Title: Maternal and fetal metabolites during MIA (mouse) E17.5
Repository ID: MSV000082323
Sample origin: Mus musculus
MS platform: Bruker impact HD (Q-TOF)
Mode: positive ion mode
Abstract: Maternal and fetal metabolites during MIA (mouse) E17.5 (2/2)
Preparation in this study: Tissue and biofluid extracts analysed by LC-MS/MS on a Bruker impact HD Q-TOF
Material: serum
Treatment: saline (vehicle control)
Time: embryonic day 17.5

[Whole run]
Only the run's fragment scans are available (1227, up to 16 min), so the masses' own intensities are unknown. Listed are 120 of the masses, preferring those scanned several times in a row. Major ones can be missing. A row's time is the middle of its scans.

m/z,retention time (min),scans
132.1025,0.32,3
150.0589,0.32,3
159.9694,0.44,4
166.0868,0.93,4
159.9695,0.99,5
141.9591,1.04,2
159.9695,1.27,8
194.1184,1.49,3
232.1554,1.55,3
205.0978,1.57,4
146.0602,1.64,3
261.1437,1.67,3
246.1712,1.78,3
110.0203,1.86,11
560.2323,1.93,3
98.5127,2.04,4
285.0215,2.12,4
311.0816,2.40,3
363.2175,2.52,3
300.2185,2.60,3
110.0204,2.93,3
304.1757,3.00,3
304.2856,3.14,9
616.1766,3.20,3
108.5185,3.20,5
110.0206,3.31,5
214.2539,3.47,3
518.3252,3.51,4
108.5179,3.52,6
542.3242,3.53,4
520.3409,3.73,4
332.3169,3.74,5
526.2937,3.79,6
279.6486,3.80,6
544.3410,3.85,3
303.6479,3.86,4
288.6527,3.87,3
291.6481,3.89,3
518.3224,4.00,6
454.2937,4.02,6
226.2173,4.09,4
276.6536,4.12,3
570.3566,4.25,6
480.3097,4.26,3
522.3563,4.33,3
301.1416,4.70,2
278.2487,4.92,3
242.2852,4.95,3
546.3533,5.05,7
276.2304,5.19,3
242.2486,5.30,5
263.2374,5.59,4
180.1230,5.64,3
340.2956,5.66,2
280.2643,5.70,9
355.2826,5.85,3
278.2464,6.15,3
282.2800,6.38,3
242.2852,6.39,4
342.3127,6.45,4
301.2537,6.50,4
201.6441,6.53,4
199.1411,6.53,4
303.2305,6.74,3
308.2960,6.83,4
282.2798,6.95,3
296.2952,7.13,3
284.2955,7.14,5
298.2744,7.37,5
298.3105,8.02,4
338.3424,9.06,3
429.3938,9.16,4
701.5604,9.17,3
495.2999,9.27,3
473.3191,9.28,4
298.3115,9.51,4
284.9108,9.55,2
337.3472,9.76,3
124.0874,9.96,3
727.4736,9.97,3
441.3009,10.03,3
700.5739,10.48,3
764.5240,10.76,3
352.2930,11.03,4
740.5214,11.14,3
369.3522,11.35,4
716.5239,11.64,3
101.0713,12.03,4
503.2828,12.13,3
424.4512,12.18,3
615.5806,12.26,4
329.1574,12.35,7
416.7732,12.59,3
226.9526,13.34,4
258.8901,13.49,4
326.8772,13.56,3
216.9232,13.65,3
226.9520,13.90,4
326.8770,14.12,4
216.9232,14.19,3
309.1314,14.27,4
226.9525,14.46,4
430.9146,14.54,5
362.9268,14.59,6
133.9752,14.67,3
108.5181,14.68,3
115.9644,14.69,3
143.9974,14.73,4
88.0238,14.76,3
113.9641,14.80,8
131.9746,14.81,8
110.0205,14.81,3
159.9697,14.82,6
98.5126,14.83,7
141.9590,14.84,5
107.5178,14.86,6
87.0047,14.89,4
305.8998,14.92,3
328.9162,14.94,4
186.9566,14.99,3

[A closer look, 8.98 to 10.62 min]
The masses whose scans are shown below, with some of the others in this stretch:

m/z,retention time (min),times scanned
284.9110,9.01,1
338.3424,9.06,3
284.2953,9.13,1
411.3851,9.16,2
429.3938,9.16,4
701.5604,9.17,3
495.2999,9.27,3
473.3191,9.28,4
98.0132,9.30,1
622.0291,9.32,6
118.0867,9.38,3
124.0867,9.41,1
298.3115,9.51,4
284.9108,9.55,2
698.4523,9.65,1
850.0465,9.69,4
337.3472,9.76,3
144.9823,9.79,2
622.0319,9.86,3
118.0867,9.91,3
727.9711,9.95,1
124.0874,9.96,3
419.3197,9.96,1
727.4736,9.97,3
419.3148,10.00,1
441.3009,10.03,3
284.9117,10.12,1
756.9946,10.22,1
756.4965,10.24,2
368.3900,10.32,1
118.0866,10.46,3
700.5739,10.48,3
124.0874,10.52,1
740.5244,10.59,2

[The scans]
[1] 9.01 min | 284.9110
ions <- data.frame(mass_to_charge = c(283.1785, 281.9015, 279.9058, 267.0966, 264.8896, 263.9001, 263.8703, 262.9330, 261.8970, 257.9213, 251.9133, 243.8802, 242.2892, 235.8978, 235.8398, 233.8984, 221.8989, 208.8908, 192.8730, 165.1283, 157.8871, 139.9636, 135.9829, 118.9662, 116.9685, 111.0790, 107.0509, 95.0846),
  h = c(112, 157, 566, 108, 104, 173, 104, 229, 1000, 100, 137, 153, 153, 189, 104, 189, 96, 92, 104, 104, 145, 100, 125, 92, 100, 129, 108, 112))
No annotation.

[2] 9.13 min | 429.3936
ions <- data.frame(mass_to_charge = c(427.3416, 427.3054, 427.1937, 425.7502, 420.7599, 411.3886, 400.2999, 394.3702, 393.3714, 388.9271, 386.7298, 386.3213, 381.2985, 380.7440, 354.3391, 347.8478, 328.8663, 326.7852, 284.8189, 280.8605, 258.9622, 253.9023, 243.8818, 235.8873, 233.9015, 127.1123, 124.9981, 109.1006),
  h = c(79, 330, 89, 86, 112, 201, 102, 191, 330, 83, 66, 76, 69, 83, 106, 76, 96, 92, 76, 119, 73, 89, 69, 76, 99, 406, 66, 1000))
Ion formula C26H53O4+; adduct and structure open. Estimated probability 0.93.
Assigned peaks:
  393.3714: C26H49O2+ (loss of 2 H2O)
  127.1123: C8H15O+
  109.1006: C8H13+

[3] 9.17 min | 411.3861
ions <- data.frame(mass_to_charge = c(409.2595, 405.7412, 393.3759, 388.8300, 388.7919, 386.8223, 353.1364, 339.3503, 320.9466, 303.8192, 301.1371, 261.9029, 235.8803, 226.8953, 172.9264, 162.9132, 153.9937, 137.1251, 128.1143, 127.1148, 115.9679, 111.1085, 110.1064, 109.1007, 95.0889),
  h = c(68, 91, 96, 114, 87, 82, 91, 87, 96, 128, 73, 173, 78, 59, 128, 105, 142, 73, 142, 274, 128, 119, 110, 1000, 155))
Best ion formula, uncertain: C26H51O3+. This scan alone may not settle the call. Some main peaks are unassigned, so the spectrum may be mixed.

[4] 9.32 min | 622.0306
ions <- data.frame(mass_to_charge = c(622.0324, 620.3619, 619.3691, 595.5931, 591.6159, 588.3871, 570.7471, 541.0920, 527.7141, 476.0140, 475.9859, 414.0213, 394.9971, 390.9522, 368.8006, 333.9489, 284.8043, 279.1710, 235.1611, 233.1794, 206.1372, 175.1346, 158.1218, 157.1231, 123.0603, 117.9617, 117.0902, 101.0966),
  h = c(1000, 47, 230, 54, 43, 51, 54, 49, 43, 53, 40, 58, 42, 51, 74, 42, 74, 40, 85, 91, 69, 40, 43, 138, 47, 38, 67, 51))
No confident match or formula.

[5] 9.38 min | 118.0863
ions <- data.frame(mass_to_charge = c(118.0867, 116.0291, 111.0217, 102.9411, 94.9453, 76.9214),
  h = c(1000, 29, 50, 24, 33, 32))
Ion formula C5H12NO2+; adduct and structure open.

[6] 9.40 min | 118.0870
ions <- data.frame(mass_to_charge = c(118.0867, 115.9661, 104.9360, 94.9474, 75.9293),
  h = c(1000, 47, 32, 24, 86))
Best ion formula, uncertain: C5H12NO2+.

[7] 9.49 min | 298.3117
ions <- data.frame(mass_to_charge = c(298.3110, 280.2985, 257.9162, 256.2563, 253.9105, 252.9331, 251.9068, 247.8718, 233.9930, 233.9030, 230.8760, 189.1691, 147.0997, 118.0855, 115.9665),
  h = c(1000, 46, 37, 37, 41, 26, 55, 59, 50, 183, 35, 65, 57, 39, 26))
Best ion formula, uncertain: C19H40NO+. This scan alone may not settle the call.

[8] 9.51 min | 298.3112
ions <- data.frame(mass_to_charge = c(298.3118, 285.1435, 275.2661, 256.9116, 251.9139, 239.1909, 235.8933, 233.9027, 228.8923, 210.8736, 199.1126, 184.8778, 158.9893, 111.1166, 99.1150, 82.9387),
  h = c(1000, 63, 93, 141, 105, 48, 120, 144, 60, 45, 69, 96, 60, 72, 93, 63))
Best ion formula, uncertain: C19H40NO+.

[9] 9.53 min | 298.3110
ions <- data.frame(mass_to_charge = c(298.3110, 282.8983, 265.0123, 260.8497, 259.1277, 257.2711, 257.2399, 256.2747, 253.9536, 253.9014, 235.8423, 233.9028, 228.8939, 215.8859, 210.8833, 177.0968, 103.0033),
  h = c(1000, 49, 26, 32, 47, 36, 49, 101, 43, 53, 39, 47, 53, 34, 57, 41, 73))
Ion formula C19H40NO+; adduct and structure open.

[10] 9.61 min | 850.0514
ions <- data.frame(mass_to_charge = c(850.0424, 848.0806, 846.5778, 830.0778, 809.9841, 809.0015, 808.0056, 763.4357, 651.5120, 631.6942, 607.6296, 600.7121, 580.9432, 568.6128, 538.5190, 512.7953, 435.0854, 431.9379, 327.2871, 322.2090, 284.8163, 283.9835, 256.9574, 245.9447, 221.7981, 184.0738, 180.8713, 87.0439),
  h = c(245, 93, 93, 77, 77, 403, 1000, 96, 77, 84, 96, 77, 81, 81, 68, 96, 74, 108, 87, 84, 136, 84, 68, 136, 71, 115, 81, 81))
Precursor loses C3H6 to 808.0056.

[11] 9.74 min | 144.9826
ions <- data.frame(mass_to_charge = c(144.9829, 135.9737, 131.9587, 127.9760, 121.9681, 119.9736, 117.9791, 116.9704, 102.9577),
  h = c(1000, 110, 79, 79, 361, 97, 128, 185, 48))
Likely inorganic or metal-containing ion. Estimated probability 0.80.

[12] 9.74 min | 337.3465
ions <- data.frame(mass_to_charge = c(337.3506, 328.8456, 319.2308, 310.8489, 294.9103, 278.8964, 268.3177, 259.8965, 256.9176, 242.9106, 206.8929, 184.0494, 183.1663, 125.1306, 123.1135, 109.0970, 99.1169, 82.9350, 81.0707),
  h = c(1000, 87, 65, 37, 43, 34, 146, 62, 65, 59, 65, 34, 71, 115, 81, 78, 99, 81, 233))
Unknown.

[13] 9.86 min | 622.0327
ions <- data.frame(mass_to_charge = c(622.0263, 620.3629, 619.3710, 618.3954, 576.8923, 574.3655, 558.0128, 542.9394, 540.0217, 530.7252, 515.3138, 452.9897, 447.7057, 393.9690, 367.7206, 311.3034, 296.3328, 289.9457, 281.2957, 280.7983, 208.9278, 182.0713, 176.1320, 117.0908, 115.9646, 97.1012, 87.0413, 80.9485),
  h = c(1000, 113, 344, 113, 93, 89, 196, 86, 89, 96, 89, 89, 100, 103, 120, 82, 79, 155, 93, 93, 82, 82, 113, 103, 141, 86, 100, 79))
Precursor loses CH2O2 + H2O to 558.0128.

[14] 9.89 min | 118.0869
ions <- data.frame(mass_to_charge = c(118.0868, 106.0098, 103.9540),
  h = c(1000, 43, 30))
Best ion formula, uncertain: C5H12NO2+. This scan alone may not settle the call.

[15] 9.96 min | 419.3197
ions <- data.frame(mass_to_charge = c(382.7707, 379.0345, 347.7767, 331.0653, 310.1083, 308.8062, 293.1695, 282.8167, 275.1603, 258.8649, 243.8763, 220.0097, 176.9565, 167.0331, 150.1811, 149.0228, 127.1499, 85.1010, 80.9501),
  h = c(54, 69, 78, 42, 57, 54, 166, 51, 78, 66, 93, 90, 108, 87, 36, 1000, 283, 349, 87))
C26H43O4+; most likely C26H42O4 as [M+H]+. No structure assigned. Estimated probability 0.80. Likely class: Benzene and substituted derivatives. This scan alone may not settle the call.
Assigned peaks:
  167.0331: C8H7O4+
  149.0228: C8H5O3+
  85.1010: C6H13+
Structure candidates for C26H42O4 [M+H]+, most likely first:
  Diisononyl phthalate, CC(C)CCCCCCOC(=O)c1ccccc1C(=O)OCCCCCCC(C)C: 0.17
  bis(4,6-dimethylheptyl) benzene-1,2-dicarboxylate, CC(C)CC(C)CCCOC(=O)c1ccccc1C(=O)OCCCC(C)CC(C)C: 0.05
  Octyl decyl phthalate, CCCCCCCCCCOC(=O)c1ccccc1C(=O)OCCCCCCCC: 0.03
  something else: 0.75

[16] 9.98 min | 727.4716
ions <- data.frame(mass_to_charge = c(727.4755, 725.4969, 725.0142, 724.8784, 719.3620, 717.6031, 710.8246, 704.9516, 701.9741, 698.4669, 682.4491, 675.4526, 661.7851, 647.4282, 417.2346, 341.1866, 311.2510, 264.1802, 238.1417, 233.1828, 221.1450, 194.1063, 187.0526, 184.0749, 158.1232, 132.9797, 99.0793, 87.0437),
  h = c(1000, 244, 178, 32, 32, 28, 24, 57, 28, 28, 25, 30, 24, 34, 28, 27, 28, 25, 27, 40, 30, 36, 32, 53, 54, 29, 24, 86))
Precursor loses CH3NO to 682.4491.

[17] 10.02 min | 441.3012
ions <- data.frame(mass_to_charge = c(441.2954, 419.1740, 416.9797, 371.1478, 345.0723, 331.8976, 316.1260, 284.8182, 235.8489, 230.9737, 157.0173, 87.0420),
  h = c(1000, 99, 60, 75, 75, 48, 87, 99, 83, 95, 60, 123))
Comes out with scan 15, and the two masses fit one molecule, C26H42O4, as [M+H]+ there and [M+Na]+ here. That would make the ion C26H42NaO4+.

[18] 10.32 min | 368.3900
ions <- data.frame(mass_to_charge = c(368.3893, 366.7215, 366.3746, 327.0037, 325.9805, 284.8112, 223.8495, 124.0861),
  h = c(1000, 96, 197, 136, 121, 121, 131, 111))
Best ion formula, uncertain: C24H50NO+.

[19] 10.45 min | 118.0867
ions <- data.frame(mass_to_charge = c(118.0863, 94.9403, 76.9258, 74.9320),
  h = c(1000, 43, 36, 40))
Ion formula C5H12NO2+; adduct and structure open. This scan alone may not settle the call.

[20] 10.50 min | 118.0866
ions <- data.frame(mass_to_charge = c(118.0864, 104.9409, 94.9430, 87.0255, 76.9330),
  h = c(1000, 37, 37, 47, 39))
Best ion formula, uncertain: C5H12NO2+.

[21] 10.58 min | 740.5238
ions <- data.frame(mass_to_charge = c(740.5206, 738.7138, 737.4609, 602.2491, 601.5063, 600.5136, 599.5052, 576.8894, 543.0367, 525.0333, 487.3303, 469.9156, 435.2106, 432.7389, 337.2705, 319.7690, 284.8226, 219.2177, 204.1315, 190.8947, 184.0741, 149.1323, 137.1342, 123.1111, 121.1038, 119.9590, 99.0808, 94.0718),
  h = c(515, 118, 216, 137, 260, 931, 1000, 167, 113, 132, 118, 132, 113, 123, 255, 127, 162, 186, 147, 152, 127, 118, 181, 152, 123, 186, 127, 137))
Ion formula C41H75NO8P+; adduct and structure open.

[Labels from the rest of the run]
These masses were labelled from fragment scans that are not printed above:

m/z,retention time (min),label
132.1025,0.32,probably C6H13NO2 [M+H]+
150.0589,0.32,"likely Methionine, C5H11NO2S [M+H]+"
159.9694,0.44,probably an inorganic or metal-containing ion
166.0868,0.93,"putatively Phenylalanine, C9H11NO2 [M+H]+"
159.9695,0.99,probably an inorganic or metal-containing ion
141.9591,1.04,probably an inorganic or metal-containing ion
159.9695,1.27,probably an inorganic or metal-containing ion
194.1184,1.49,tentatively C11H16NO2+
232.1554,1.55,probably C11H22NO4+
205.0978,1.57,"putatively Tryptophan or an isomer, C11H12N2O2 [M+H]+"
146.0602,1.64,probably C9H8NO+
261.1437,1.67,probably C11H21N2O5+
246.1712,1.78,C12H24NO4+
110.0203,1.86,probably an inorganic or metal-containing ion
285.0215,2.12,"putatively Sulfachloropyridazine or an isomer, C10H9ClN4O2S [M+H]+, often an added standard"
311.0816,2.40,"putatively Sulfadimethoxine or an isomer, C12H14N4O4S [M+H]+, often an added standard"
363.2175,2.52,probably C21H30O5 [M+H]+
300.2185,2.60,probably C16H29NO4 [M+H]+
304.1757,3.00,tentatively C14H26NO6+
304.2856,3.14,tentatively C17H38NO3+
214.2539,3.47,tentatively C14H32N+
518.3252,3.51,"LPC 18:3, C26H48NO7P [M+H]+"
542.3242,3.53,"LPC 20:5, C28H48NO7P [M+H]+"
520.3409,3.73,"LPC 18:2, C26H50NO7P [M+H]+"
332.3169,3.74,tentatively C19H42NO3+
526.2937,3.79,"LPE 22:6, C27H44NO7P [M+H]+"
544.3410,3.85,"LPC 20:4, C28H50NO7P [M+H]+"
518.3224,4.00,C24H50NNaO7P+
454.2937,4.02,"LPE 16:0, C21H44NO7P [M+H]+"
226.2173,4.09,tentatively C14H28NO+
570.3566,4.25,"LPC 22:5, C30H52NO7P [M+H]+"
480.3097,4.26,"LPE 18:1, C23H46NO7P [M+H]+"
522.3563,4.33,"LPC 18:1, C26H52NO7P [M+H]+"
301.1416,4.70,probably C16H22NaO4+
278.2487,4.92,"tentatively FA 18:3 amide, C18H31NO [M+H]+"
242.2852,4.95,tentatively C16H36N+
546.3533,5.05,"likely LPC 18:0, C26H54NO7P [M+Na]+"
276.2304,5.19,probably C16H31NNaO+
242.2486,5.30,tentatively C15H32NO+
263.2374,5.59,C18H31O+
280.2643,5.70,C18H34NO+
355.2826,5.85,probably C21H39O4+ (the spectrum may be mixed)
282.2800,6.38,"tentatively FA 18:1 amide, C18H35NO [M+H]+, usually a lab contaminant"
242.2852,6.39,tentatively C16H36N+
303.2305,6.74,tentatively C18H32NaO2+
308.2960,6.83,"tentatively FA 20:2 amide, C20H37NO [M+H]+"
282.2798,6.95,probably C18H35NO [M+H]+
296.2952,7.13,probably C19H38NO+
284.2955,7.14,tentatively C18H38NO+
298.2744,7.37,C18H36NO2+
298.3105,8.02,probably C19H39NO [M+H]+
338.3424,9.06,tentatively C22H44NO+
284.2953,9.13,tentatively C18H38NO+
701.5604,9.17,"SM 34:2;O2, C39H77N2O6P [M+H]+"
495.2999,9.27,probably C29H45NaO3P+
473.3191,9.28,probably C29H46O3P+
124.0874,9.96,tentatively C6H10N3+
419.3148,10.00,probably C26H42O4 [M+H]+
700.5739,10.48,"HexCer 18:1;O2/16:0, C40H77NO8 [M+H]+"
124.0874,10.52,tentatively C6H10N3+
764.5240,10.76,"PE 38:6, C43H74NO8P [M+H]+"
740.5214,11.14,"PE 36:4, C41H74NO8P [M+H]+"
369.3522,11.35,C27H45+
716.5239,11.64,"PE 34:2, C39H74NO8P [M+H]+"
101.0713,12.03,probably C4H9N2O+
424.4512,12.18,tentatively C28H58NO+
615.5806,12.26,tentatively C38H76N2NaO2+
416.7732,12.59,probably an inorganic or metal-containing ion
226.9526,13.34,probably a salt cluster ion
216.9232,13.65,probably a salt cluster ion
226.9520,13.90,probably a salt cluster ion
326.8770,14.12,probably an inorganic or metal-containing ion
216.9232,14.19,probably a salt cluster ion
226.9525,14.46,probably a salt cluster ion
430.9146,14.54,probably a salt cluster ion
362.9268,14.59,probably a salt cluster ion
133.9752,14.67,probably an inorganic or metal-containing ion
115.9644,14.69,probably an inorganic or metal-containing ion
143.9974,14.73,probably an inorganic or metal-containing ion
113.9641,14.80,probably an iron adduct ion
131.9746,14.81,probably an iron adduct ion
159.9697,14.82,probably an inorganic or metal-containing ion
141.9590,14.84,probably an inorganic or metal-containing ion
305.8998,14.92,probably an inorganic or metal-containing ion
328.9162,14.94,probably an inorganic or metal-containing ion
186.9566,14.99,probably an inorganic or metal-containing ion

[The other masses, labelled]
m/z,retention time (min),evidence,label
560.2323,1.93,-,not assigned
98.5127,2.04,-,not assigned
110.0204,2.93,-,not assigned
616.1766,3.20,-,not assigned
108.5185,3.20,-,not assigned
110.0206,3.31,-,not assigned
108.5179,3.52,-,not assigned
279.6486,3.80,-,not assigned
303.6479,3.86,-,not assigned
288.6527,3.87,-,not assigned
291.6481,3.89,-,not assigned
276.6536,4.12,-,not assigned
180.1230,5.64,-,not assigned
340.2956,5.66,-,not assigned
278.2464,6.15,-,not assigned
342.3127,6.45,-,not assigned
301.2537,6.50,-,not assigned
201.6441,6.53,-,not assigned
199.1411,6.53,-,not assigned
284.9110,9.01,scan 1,not assigned
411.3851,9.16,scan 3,tentatively C26H51O3+ (the spectrum may be mixed)
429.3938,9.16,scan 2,C26H53O4+
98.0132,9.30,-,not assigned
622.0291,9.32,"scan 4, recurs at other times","not assigned (perhaps background, or a peak's tail)"
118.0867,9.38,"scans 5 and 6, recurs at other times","probably C5H12NO2+ (perhaps background, or a peak's tail)"
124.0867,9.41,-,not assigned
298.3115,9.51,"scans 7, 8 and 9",tentatively C19H40NO+
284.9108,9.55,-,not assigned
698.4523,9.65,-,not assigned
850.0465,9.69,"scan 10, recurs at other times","not assigned (perhaps background, or a peak's tail)"
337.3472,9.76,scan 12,not assigned
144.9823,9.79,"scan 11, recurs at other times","probably an inorganic or metal-containing ion (perhaps background, or a peak's tail)"
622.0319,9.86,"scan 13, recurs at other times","not assigned (perhaps background, or a peak's tail)"
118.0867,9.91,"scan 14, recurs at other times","tentatively C5H12NO2+ (perhaps background, or a peak's tail)"
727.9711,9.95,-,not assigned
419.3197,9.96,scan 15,probably C26H42O4 [M+H]+
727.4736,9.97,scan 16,not assigned
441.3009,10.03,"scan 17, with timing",probably [M+Na]+ of the molecule that gives 419.3197 (C26H42O4)
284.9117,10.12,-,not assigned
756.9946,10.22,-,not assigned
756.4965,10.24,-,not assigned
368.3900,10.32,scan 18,tentatively C24H50NO+
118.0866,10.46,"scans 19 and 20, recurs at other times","probably C5H12NO2+ (perhaps background, or a peak's tail)"
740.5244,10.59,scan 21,probably C41H75NO8P+
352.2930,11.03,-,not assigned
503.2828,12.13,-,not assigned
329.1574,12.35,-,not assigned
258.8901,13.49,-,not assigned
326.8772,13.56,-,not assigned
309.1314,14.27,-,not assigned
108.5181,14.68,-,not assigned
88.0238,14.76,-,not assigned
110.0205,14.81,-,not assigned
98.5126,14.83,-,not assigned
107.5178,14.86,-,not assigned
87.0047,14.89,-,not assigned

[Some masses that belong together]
- At 9.96 min, 2 masses probably come from one molecule, C26H42O4: 419.3197 [M+H]+ and 441.3009 [M+Na]+.